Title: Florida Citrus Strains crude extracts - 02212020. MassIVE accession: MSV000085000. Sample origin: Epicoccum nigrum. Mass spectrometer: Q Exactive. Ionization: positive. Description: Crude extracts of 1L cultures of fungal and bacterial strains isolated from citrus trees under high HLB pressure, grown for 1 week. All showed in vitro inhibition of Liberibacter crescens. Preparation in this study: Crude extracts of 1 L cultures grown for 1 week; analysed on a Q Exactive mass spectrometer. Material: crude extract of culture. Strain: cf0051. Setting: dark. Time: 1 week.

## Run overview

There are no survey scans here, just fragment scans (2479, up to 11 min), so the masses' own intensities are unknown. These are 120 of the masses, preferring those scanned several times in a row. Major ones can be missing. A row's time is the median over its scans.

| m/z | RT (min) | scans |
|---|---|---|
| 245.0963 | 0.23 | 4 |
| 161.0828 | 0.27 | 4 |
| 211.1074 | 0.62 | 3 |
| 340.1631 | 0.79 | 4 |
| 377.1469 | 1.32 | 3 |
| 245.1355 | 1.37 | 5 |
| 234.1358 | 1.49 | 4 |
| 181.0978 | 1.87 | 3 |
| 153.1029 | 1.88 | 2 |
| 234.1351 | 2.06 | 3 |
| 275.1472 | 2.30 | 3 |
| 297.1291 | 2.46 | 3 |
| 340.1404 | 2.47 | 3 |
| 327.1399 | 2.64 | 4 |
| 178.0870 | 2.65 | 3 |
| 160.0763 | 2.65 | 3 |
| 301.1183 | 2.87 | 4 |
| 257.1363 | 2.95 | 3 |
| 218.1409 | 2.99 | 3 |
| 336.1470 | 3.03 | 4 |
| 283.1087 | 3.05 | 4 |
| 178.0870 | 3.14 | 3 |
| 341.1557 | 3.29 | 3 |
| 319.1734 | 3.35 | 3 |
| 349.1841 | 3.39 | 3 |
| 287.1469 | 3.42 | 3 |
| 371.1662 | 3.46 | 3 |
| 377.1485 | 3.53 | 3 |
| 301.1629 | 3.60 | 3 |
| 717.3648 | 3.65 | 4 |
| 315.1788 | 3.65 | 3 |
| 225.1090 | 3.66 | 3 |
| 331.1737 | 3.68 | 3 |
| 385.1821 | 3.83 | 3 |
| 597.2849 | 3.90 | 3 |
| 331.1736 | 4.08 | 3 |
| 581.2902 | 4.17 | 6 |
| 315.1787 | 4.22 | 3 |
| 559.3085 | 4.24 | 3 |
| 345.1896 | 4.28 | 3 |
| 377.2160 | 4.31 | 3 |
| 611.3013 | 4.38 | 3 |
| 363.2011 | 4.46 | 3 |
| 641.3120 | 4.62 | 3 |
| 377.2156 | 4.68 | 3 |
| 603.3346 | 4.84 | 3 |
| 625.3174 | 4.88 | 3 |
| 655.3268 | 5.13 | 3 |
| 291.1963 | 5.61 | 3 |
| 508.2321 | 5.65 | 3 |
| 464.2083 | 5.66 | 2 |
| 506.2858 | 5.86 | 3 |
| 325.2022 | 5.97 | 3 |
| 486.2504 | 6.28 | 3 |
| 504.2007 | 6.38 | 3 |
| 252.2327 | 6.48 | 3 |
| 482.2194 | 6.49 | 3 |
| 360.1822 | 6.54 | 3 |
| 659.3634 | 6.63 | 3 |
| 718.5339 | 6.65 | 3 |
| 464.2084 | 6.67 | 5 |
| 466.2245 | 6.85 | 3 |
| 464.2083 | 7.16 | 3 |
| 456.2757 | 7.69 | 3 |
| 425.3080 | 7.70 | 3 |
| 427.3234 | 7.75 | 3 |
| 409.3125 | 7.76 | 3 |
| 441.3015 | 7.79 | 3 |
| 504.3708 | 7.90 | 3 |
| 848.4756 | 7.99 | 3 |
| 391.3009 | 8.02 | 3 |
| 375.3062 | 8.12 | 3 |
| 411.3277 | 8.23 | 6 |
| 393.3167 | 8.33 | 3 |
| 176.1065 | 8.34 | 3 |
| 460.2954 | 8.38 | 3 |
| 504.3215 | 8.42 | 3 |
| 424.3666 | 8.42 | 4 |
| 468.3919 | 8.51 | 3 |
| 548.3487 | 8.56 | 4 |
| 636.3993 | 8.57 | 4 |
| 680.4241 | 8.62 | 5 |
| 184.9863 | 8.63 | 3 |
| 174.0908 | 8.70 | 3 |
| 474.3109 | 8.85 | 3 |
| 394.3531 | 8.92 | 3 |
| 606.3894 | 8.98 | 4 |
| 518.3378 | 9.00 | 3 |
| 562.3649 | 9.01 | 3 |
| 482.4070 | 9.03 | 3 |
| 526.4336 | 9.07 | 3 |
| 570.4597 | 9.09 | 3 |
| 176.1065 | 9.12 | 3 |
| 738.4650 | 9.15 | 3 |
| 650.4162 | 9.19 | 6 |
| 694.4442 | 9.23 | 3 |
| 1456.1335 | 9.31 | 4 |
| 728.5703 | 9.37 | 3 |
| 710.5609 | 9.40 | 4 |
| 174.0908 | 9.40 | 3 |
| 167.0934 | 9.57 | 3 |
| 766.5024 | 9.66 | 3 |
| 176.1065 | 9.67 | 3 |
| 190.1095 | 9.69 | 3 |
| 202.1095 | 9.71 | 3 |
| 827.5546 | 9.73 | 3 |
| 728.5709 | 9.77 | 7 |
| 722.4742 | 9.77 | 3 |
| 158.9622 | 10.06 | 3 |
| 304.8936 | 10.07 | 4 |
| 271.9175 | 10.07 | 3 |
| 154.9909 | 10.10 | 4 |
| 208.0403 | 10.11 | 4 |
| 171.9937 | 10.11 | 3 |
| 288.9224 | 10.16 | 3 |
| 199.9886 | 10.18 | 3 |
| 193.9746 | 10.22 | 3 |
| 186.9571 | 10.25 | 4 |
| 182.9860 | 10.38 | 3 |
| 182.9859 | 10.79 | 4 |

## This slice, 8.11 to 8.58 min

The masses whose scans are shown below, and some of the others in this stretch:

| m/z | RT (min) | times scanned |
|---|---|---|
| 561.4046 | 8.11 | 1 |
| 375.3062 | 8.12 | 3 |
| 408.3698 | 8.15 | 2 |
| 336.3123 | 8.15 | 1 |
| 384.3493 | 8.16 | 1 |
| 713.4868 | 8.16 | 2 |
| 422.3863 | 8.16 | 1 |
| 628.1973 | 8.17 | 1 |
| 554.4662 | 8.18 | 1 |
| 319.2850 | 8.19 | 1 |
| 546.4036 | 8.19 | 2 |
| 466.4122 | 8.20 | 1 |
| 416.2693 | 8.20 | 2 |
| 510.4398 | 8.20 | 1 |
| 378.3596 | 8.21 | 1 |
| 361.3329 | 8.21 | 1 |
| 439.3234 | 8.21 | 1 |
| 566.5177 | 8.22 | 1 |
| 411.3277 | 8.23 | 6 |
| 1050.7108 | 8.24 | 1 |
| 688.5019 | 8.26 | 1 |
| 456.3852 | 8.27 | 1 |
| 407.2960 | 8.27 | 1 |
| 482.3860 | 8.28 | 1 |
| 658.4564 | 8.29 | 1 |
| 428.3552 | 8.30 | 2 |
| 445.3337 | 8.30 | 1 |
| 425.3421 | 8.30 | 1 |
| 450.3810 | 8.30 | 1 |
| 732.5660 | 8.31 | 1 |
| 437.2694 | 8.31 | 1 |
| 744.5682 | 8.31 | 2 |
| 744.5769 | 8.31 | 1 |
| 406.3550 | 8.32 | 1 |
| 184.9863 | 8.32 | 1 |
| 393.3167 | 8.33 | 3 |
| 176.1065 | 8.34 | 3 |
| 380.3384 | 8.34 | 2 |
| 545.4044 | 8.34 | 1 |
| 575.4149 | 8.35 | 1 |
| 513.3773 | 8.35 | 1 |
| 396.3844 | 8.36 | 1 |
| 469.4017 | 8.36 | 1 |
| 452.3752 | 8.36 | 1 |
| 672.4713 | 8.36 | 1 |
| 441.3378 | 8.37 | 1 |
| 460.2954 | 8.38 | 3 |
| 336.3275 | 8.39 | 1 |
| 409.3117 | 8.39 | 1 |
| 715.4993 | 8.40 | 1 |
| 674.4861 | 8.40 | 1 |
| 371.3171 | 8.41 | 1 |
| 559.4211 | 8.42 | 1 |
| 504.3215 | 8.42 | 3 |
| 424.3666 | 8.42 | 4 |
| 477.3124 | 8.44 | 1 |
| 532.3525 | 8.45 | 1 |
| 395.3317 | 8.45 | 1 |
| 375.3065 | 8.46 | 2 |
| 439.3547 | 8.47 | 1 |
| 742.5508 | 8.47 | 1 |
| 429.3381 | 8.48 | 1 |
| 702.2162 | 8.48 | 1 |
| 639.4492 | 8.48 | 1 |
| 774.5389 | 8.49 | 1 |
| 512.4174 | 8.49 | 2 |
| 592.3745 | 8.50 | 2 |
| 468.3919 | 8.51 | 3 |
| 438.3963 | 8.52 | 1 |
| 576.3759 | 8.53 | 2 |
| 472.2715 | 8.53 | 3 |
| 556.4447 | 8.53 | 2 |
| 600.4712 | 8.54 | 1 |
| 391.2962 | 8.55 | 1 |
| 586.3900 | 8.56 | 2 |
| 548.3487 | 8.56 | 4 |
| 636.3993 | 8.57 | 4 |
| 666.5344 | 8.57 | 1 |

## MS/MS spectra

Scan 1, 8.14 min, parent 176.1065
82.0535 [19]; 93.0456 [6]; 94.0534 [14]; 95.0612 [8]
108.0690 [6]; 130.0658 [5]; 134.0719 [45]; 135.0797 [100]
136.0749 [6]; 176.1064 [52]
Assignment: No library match. No formula scored well. Fragments with one fitting formula: 134.0719 C7H8N3+.

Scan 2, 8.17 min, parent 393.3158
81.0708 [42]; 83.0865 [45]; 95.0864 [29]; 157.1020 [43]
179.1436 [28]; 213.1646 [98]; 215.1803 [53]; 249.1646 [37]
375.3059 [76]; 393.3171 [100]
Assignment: Best ion formula, uncertain: C28H41O+. Confidence 0.70.
Assigned peaks: m/z 81.0708 C6H9+; m/z 83.0865 C6H11+; m/z 95.0864 C7H11+; m/z 157.1020 C12H13+; m/z 179.1436 C12H19O+; m/z 213.1646 C16H21+; m/z 215.1803 C16H23+; m/z 249.1646 C19H21+; m/z 375.3059 C28H39+; m/z 393.3171 C28H41O+ precursor

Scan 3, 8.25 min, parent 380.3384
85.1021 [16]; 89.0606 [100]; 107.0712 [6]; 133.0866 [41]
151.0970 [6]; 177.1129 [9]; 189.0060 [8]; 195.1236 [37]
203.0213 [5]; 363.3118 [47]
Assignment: Likely 3,6,9,12-Tetraoxatetracosan-1-ol, CCCCCCCCCCCCOCCOCCOCCOCCO or a close isomer (C20H42O5, [M+NH4]+). Confidence 0.74.
Assigned peaks: m/z 85.1021 C6H13+; m/z 107.0712 C4H11O3+; m/z 151.0970 C6H15O4+; m/z 195.1236 C8H19O5+; m/z 363.3118 C20H43O5+

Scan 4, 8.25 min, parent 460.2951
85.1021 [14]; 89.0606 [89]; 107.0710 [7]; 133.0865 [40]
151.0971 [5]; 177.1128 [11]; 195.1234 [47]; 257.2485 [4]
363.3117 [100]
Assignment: Likely CCCCCCCCCCCCOCCOCCOCCOCCOS(=O)(=O)O or a close isomer (C20H42O8S, [M+NH4]+). Confidence 0.75.
Assigned peaks: m/z 85.1021 C6H13+; m/z 89.0606 C4H9O2+; m/z 107.0710 C4H11O3+; m/z 133.0865 C6H13O3+; m/z 151.0971 C6H15O4+; m/z 177.1128 C8H17O4+; m/z 195.1234 C8H19O5+; m/z 257.2485 C16H33O2+; m/z 363.3117 C20H43O5+

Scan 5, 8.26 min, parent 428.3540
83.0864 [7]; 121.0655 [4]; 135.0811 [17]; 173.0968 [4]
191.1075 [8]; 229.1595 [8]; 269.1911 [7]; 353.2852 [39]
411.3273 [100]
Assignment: The ion is C28H46NO2+. Confidence 1.00.
Assigned peaks: m/z 83.0864 C6H11+; m/z 121.0655 C8H9O+; m/z 135.0811 C9H11O+; m/z 173.0968 C12H13O+; m/z 191.1075 C12H15O2+; m/z 229.1595 C16H21O+; m/z 269.1911 C19H25O+; m/z 353.2852 C25H37O+; m/z 411.3273 C28H43O2+

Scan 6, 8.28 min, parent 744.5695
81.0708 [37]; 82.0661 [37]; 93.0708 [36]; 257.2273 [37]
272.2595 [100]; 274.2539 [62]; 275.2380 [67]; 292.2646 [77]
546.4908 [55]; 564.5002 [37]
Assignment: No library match. No formula scored well. Fragments with one fitting formula: 93.0708 C7H9+, 82.0661 C5H8N+, 81.0708 C6H9+.

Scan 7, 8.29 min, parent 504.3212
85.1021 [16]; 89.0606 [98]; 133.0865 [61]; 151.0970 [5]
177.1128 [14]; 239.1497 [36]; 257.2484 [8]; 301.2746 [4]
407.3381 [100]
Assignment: Tentatively C12-alkyl-5-ethoxy-sulfate, CCCCCCCCCCCCOCCOCCOCCOCCOCCOS(=O)(=O)O or a related isomer (C22H46O9S, [M+NH4]+). Confidence 0.58. Likely class: Organic sulfuric acids and derivatives.
Assigned peaks: m/z 85.1021 C6H13+; m/z 89.0606 C4H9O2+; m/z 133.0865 C6H13O3+; m/z 151.0970 C6H15O4+; m/z 177.1128 C8H17O4+; m/z 239.1497 C10H23O6+; m/z 257.2484 C16H33O2+; m/z 301.2746 C18H37O3+; m/z 407.3381 C22H47O6+

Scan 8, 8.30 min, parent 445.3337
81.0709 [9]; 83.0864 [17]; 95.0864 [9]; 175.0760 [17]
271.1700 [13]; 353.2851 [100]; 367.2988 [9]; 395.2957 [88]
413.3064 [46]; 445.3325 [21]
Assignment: The ion is C28H45O4+. Confidence 0.99.
Assigned peaks: m/z 81.0709 C6H9+; m/z 83.0864 C6H11+; m/z 95.0864 C7H11+; m/z 175.0760 C11H11O2+; m/z 271.1700 C18H23O2+; m/z 353.2851 C25H37O+; m/z 395.2957 C27H39O2+; m/z 413.3064 C27H41O3+; m/z 445.3325 C28H45O4+ precursor

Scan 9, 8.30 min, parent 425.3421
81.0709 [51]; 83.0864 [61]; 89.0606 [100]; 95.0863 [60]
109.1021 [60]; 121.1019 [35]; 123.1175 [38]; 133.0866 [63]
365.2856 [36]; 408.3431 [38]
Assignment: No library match. No formula scored well. Fragments with one fitting formula: 133.0866 C6H13O3+, 123.1175 C9H15+, 121.1019 C9H13+, 109.1021 C8H13+, 95.0863 C7H11+, 89.0606 C4H9O2+, 83.0864 C6H11+, 81.0709 C6H9+. Commonly read as 133.0866 (polyethylene glycol unit), 89.0606 (polyethylene glycol unit), though other structures fit.

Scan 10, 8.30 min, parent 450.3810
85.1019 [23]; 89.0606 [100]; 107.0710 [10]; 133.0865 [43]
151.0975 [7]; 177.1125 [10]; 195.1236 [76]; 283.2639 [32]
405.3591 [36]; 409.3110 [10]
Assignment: Likely formula C24H48O6 ([M+NH4]+, ion C24H52NO6+). Confidence 0.92.
Assigned peaks: m/z 85.1019 C6H13+; m/z 107.0710 C4H11O3+; m/z 151.0975 C6H15O4+; m/z 195.1236 C8H19O5+; m/z 405.3591 C23H49O5+

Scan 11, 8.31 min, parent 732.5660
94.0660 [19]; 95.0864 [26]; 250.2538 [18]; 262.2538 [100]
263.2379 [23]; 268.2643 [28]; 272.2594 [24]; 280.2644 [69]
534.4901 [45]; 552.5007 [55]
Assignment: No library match. Candidate ion formulas, none certain: C40H78NO10+, score 0.60. The first would be C40H77NO10 as [M+H]+. If C40H78NO10+: assigned ions: 552.5007 C34H66NO4+, 534.4901 C34H64NO3+, 280.2644 C18H34NO+, 272.2594 C16H34NO2+, 268.2643 C17H34NO+, 263.2379 C18H31O+, 262.2538 C18H32N+, 250.2538 C17H32N+, 95.0864 C7H11+, 94.0660 C6H8N+.

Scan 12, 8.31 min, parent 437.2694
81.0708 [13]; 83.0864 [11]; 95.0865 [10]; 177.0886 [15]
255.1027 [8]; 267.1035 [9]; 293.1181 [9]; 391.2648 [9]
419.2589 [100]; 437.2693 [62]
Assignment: Best ion formula, uncertain: C28H37O4+. Confidence 0.56.
Assigned peaks: m/z 81.0708 C6H9+; m/z 83.0864 C6H11+; m/z 95.0865 C7H11+; m/z 255.1027 C16H15O3+; m/z 267.1035 C17H15O3+; m/z 293.1181 C19H17O3+; m/z 391.2648 C27H35O2+; m/z 419.2589 C28H35O3+; m/z 437.2693 C28H37O4+ precursor

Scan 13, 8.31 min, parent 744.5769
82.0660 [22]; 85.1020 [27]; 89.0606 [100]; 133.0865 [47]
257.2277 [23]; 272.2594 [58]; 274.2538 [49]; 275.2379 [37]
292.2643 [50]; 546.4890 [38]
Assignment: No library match. No formula scored well. Fragments with one fitting formula: 133.0865 C6H13O3+, 89.0606 C4H9O2+, 85.1020 C6H13+, 82.0660 C5H8N+. Commonly read as 133.0865 (polyethylene glycol unit), 89.0606 (polyethylene glycol unit), though other structures fit.

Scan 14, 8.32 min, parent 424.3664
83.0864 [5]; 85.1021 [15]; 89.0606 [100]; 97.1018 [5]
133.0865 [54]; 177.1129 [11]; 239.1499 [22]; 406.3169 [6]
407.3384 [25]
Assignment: Tentatively Laureth-5, CCCCCCCCCCCCOCCOCCOCCOCCOCCO or a related isomer (C22H46O6, [M+NH4]+). Confidence 0.50.
Assigned peaks: m/z 83.0864 C6H11+; m/z 85.1021 C6H13+; m/z 97.1018 C7H13+; m/z 239.1499 C10H23O6+; m/z 407.3384 C22H47O6+

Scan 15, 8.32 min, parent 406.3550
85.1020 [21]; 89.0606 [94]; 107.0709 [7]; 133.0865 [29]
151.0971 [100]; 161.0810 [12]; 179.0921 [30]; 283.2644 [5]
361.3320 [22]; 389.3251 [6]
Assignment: Likely formula C22H44O5 ([M+NH4]+, ion C22H48NO5+). Confidence 0.75.
Possible structures for C22H44O5 [M+NH4]+ (probability): CCCCCCCCCCCCCCCOCCOCCOCCOC=O (in silico) (0.14); none of these (0.86)
Assigned peaks: m/z 85.1020 C6H13+; m/z 107.0709 C4H11O3+; m/z 151.0971 C6H15O4+; m/z 161.0810 C7H13O4+; m/z 179.0921 C7H15O5+; m/z 361.3320 C21H45O4+

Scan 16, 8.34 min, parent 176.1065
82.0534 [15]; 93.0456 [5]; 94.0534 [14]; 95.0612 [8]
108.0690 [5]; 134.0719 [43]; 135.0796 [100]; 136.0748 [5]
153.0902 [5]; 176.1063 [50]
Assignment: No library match. No formula scored well. Fragments with one fitting formula: 134.0719 C7H8N3+.

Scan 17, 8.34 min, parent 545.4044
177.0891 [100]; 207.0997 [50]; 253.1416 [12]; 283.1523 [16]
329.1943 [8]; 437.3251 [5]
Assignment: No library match. Candidate ion formulas, none certain: C28H58NaO8+, score 0.51. The first would be C28H58O8 as [M+Na]+.

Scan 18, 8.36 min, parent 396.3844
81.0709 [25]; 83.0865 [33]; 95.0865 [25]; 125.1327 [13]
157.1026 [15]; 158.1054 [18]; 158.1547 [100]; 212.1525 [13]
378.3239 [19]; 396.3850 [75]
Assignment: Best ion formula, uncertain: C25H50NO2+. Confidence 0.58.
Assigned peaks: m/z 81.0709 C6H9+; m/z 83.0865 C6H11+; m/z 95.0865 C7H11+; m/z 125.1327 C9H17+; m/z 158.1547 C9H20NO+; m/z 396.3850 C25H50NO2+ precursor

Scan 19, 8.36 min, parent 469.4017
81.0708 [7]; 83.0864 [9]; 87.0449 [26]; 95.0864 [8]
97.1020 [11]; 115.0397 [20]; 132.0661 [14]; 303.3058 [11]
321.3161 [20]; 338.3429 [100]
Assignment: The ion is C27H53N2O4+. Confidence 0.94.
Assigned peaks: m/z 81.0708 C6H9+; m/z 83.0864 C6H11+; m/z 87.0449 C4H7O2+; m/z 95.0864 C7H11+; m/z 97.1020 C7H13+; m/z 115.0397 C5H7O3+; m/z 132.0661 C5H10NO3+; m/z 303.3058 C22H39+; m/z 321.3161 C22H41O+; m/z 338.3429 C22H44NO+

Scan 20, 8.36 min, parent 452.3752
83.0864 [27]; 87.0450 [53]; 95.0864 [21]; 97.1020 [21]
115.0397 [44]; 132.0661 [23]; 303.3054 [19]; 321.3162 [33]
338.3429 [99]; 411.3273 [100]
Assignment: The ion is C27H50NO4+. Confidence 1.00.
Assigned peaks: m/z 83.0864 C6H11+; m/z 87.0450 C4H7O2+; m/z 95.0864 C7H11+; m/z 97.1020 C7H13+; m/z 115.0397 C5H7O3+; m/z 132.0661 C5H10NO3+; m/z 303.3054 C22H39+; m/z 321.3162 C22H41O+; m/z 338.3429 C22H44NO+

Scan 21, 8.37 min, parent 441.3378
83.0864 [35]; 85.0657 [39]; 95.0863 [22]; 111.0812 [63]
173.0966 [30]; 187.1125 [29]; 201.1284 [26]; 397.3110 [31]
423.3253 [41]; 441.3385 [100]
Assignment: The ion is C29H45O3+. Confidence 0.98.
Possible structures for C29H44O3 [M+H]+ (probability): Antcamphorol J, C=C(CCC(C)C1CCC2C3=C(C(=O)CC21C)C1(C)CCC(=O)C(C)C1CC3O)C(C)C (0.15); none of these (0.85)
Assigned peaks: m/z 83.0864 C6H11+; m/z 85.0657 C5H9O+; m/z 95.0863 C7H11+; m/z 111.0812 C7H11O+; m/z 173.0966 C12H13O+; m/z 187.1125 C13H15O+; m/z 201.1284 C14H17O+; m/z 397.3110 C27H41O2+; m/z 441.3385 C29H45O3+ precursor

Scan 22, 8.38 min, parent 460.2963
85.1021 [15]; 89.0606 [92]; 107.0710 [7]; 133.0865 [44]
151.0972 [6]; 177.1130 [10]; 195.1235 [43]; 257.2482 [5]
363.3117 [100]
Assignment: Likely CCCCCCCCCCCCOCCOCCOCCOCCOS(=O)(=O)O or a close isomer (C20H42O8S, [M+NH4]+). Confidence 0.75.
Assigned peaks: m/z 85.1021 C6H13+; m/z 89.0606 C4H9O2+; m/z 107.0710 C4H11O3+; m/z 133.0865 C6H13O3+; m/z 151.0972 C6H15O4+; m/z 177.1130 C8H17O4+; m/z 195.1235 C8H19O5+; m/z 257.2482 C16H33O2+; m/z 363.3117 C20H43O5+

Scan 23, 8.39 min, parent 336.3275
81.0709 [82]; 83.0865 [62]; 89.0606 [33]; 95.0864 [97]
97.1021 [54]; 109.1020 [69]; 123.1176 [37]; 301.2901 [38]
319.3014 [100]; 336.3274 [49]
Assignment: Likely formula C22H41NO ([M+H]+, ion C22H42NO+). Confidence 0.95.
Assigned peaks: m/z 81.0709 C6H9+; m/z 83.0865 C6H11+; m/z 95.0864 C7H11+; m/z 97.1021 C7H13+; m/z 109.1020 C8H13+; m/z 123.1176 C9H15+; m/z 301.2901 C22H37+; m/z 319.3014 C22H39O+; m/z 336.3274 C22H42NO+ precursor

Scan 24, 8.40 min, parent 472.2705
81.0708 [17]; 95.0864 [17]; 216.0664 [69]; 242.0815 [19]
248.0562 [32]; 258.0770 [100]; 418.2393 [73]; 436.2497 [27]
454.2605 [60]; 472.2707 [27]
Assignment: The ion is C27H38NO6+. Confidence 1.00.
Assigned peaks: m/z 81.0708 C6H9+; m/z 95.0864 C7H11+; m/z 216.0664 C12H10NO3+; m/z 248.0562 C12H10NO5+; m/z 258.0770 C14H12NO4+; m/z 418.2393 C27H32NO3+; m/z 436.2497 C27H34NO4+; m/z 454.2605 C27H36NO5+; m/z 472.2707 C27H38NO6+ precursor

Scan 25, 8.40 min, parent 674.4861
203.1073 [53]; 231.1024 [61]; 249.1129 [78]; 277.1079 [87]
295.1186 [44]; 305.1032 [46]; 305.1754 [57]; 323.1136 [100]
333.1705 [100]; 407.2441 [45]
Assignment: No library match. No formula scored well.

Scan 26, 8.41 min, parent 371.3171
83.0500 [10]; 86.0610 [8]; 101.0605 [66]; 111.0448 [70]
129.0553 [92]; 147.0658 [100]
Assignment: [M+H]+ of C22H42O4. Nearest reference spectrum Di(2-ethylhexyl) adipate, CCCCC(CC)COC(=O)CCCCC(=O)OCC(CC)CCCC; the fit is partial, so an isomer is as likely.
Assigned peaks: m/z 83.0500 C5H7O+; m/z 101.0605 C5H9O2+; m/z 111.0448 C6H7O2+; m/z 129.0553 C6H9O3+; m/z 147.0658 C6H11O4+

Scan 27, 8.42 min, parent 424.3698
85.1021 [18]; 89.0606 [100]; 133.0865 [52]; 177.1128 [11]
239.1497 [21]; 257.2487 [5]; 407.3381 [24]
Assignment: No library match. No formula scored well. Fragments with one fitting formula: 133.0865 C6H13O3+, 89.0606 C4H9O2+, 85.1021 C6H13+. Commonly read as 133.0865 (polyethylene glycol unit), 89.0606 (polyethylene glycol unit), though other structures fit.

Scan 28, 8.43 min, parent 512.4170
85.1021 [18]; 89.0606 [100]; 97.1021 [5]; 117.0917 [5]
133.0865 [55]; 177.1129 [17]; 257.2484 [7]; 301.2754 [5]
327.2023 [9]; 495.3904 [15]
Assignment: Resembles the [M+NH4]+ spectrum of Polidocanol (CCCCCCCCCCCCOCCOCCOCCOCCOCCOCCOCCOCCOCCO, m/z 600.4681); the precursor differs by -C4H8O2. So [M+NH4]+ of C26H54O8. The formula is firmer than the structure.
Assigned peaks: m/z 85.1021 C6H13+; m/z 89.0606 C4H9O2+; m/z 97.1021 C7H13+; m/z 117.0917 C6H13O2+; m/z 133.0865 C6H13O3+; m/z 177.1129 C8H17O4+; m/z 257.2484 C16H33O2+; m/z 327.2023 C14H31O8+; m/z 495.3904 C26H55O8+

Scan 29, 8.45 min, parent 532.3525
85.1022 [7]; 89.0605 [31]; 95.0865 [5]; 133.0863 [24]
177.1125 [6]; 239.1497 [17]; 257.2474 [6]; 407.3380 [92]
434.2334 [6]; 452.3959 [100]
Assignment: Best ion formula, uncertain: C24H54NO9S+. This spectrum alone may not be enough to confirm it. Confidence 0.59.
Assigned peaks: m/z 85.1022 C6H13+; m/z 89.0605 C4H9O2+; m/z 95.0865 C7H11+; m/z 133.0863 C6H13O3+; m/z 177.1125 C8H17O4+; m/z 239.1497 C10H23O6+; m/z 407.3380 C22H47O6+

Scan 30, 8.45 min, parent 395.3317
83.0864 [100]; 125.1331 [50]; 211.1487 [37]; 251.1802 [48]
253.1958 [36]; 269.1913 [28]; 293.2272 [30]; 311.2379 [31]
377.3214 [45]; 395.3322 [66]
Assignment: The ion is C28H43O+. Confidence 1.00.
Possible structures for C28H42O [M+H]+ (probability): CC(C)C(C)C=CC(C)C1CC=C2C3=C(CCC21C)C1(C)CCC(O)CC1=CC3 (0.20); none of these (0.80)
Assigned peaks: m/z 83.0864 C6H11+; m/z 125.1331 C9H17+; m/z 211.1487 C16H19+; m/z 251.1802 C19H23+; m/z 253.1958 C19H25+; m/z 269.1913 C19H25O+; m/z 293.2272 C22H29+; m/z 311.2379 C22H31O+; m/z 377.3214 C28H41+; m/z 395.3322 C28H43O+ precursor

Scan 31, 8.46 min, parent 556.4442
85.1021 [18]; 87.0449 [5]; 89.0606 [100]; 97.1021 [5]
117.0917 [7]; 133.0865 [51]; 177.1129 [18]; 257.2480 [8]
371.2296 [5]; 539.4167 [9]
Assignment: The ion is C28H62NO9+. Confidence 1.00. Likely class: Organooxygen compounds.
Assigned peaks: m/z 85.1021 C6H13+; m/z 87.0449 C4H7O2+; m/z 89.0606 C4H9O2+; m/z 97.1021 C7H13+; m/z 117.0917 C6H13O2+; m/z 133.0865 C6H13O3+; m/z 177.1129 C8H17O4+; m/z 257.2480 C16H33O2+; m/z 371.2296 C16H35O9+; m/z 539.4167 C28H59O9+

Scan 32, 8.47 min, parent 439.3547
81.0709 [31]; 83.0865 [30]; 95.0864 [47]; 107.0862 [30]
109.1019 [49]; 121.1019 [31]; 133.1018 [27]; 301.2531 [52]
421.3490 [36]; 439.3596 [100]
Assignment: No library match. Candidate ion formulas, none certain: C25H47N2O4+, score 0.45. Fragments with one fitting formula: 133.1018 C10H13+, 121.1019 C9H13+, 109.1019 C8H13+, 107.0862 C8H11+, 95.0864 C7H11+, 83.0865 C6H11+, 81.0709 C6H9+.

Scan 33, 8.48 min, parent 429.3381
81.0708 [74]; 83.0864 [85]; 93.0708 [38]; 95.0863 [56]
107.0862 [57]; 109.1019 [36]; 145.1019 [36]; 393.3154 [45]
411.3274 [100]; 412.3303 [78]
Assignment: [M+H]+ of C28H44O3, probably Ergosterol peroxide, CC(C)C(C)C=CC(C)C1CCC2C1(C)CCC1C23C=CC2(CC(O)CCC12C)OO3. Confidence 0.77.
Possible structures for C28H44O3 [M+H]+ (probability): Ergosterol peroxide, CC(C)C(C)C=CC(C)C1CCC2C1(C)CCC1C23C=CC2(CC(O)CCC12C)OO3 (0.77); 3beta,5alpha-dihydroxyergosta-7,22-dien-6-one, CC(C)C(C)C=CC(C)C1CCC2C3=CC(=O)C4(O)CC(O)CCC4(C)C3CCC21C (0.05); none of these (0.18)
Assigned peaks: m/z 81.0708 C6H9+; m/z 83.0864 C6H11+; m/z 93.0708 C7H9+; m/z 95.0863 C7H11+; m/z 107.0862 C8H11+; m/z 109.1019 C8H13+; m/z 145.1019 C11H13+; m/z 411.3274 C28H43O2+

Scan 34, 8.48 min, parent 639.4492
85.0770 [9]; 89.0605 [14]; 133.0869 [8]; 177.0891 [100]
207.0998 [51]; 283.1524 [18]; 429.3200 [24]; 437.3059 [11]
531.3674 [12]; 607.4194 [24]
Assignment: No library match. No formula scored well. Fragments with one fitting formula: 133.0869 C6H13O3+, 89.0605 C4H9O2+, 85.0770 C4H9N2+.

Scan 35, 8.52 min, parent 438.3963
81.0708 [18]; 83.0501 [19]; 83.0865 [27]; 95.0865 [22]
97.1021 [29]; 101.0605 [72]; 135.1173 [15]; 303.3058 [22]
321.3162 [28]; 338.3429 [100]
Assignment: Likely formula C27H51NO3 ([M+H]+, ion C27H52NO3+). Confidence 0.83.
Assigned peaks: m/z 81.0708 C6H9+; m/z 83.0501 C5H7O+; m/z 83.0865 C6H11+; m/z 95.0865 C7H11+; m/z 97.1021 C7H13+; m/z 101.0605 C5H9O2+; m/z 135.1173 C10H15+; m/z 303.3058 C22H39+; m/z 321.3162 C22H41O+; m/z 338.3429 C22H44NO+

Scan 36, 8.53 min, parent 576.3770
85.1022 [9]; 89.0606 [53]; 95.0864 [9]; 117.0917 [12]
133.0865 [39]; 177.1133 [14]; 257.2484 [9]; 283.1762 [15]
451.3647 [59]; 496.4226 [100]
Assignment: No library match. No formula scored well. Fragments with one fitting formula: 133.0865 C6H13O3+, 117.0917 C6H13O2+, 95.0864 C7H11+, 89.0606 C4H9O2+, 85.1022 C6H13+. Commonly read as 133.0865 (polyethylene glycol unit), 89.0606 (polyethylene glycol unit), though other structures fit.

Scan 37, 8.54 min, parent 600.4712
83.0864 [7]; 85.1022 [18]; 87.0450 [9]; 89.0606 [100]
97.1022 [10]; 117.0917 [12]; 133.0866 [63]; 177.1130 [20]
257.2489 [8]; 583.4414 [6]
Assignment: The ion is C30H66NO10+. Confidence 1.00.
Assigned peaks: m/z 83.0864 C6H11+; m/z 85.1022 C6H13+; m/z 87.0450 C4H7O2+; m/z 89.0606 C4H9O2+; m/z 97.1022 C7H13+; m/z 117.0917 C6H13O2+; m/z 133.0866 C6H13O3+; m/z 177.1130 C8H17O4+; m/z 257.2489 C16H33O2+

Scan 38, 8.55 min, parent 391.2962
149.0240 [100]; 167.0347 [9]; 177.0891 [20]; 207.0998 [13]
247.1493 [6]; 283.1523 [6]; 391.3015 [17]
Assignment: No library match. Candidate ion formulas, none certain: C23H39N2O3+, score 0.20.

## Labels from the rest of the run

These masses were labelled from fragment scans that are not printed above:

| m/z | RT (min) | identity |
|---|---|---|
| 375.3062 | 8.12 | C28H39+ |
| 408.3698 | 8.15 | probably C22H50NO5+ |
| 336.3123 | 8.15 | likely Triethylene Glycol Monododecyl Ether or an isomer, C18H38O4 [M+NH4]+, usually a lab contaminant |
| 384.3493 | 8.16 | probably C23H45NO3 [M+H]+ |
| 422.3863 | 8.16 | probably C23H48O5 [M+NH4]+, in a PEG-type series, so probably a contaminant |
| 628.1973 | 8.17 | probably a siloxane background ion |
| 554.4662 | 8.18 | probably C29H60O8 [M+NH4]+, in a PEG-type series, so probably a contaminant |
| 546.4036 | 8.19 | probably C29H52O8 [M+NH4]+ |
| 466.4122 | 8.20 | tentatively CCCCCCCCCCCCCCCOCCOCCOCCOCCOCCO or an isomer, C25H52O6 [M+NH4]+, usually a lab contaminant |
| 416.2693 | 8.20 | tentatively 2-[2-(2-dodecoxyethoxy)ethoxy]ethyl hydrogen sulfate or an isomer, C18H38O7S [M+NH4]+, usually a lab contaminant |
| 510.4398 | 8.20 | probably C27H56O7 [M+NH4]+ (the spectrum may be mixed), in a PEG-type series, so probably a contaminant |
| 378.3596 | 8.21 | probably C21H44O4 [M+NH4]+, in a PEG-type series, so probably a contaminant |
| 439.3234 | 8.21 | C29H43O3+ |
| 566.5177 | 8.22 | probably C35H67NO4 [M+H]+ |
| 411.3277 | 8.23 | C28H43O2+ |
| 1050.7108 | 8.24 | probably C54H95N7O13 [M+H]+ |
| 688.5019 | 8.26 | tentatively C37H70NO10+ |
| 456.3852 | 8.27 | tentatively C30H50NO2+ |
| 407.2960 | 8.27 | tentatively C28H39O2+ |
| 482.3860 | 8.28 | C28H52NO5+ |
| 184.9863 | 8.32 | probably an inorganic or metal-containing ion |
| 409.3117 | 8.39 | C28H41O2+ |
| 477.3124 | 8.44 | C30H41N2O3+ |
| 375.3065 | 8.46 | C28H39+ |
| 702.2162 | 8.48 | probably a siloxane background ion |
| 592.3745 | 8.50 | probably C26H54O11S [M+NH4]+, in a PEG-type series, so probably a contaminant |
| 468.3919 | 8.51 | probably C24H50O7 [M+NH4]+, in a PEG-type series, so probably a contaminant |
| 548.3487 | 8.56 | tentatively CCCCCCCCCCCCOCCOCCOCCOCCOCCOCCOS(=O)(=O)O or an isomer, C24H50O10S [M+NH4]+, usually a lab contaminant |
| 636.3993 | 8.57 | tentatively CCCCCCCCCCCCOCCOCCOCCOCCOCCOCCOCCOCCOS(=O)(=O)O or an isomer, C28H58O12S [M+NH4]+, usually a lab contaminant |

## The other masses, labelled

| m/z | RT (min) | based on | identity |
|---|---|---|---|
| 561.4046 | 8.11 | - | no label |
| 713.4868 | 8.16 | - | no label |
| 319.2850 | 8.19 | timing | probably [M+H]+ of the molecule that gives 336.3123 (likely Triethylene Glycol Monododecyl Ether or an isomer), usually a lab contaminant |
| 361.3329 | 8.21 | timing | probably [M+H]+ of the molecule that gives 378.3596 (C21H44O4), in a PEG-type series, so probably a contaminant |
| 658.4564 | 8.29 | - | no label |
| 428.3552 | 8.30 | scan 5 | C28H46NO2+ |
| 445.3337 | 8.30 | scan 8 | C28H45O4+ |
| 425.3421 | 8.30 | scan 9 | no label |
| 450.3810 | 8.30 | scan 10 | probably C24H48O6 [M+NH4]+ |
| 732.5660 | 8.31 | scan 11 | no label |
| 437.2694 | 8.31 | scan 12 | tentatively C28H37O4+ |
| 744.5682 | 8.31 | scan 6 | no label |
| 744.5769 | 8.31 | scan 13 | no label |
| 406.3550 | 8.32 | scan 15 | probably C22H44O5 [M+NH4]+ |
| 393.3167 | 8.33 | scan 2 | tentatively C28H41O+ |
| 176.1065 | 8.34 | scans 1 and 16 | no label |
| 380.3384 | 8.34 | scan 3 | likely 3,6,9,12-Tetraoxatetracosan-1-ol or an isomer, C20H42O5 [M+NH4]+, usually a lab contaminant |
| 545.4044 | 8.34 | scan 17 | no label |
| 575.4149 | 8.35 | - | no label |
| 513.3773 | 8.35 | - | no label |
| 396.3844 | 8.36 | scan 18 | tentatively C25H50NO2+ |
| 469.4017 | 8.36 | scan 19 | C27H53N2O4+ |
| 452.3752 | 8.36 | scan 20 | C27H50NO4+ |
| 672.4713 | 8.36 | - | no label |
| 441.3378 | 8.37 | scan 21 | C29H45O3+ |
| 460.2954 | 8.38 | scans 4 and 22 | likely CCCCCCCCCCCCOCCOCCOCCOCCOS(=O)(=O)O or an isomer, C20H42O8S [M+NH4]+, usually a lab contaminant |
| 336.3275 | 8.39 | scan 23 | probably C22H41NO [M+H]+ |
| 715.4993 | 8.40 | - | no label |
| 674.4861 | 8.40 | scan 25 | no label |
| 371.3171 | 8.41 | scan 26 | tentatively Di(2-ethylhexyl) adipate or an isomer, C22H42O4 [M+H]+, usually a lab contaminant |
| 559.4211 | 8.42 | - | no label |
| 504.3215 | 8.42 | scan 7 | tentatively C12-alkyl-5-ethoxy-sulfate or an isomer, C22H46O9S [M+NH4]+, usually a lab contaminant |
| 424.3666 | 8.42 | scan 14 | tentatively Laureth-5 or an isomer, C22H46O6 [M+NH4]+, usually a lab contaminant |
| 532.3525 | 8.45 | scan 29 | tentatively C24H54NO9S+ |
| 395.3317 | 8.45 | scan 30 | C28H43O+ |
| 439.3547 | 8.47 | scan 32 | no label |
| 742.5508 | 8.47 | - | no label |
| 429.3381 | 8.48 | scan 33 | likely Ergosterol peroxide, C28H44O3 [M+H]+ |
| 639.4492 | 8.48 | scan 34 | no label |
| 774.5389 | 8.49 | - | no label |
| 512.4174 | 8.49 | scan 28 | probably C26H54O8 [M+NH4]+, in a PEG-type series, so probably a contaminant |
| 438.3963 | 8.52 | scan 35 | probably C27H51NO3 [M+H]+ |
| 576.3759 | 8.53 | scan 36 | no label |
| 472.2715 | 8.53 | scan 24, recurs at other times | C27H38NO6+ (perhaps background, or a peak's tail) |
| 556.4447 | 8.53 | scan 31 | C28H62NO9+, in a PEG-type series, so probably a contaminant |
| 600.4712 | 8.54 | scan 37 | C30H66NO10+, in a PEG-type series, so probably a contaminant |
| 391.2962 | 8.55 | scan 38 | no label |
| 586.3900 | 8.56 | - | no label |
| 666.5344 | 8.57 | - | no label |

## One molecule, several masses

- At 8.15 min, 2 masses probably come from one molecule, likely Triethylene Glycol Monododecyl Ether or an isomer (C18H38O4), usually a lab contaminant: 336.3123 [M+NH4]+ and 319.2850 [M+H]+.
- At 8.21 min, 2 masses probably come from one molecule, C21H44O4, in a PEG-type series, so probably a contaminant: 378.3596 [M+NH4]+ and 361.3329 [M+H]+.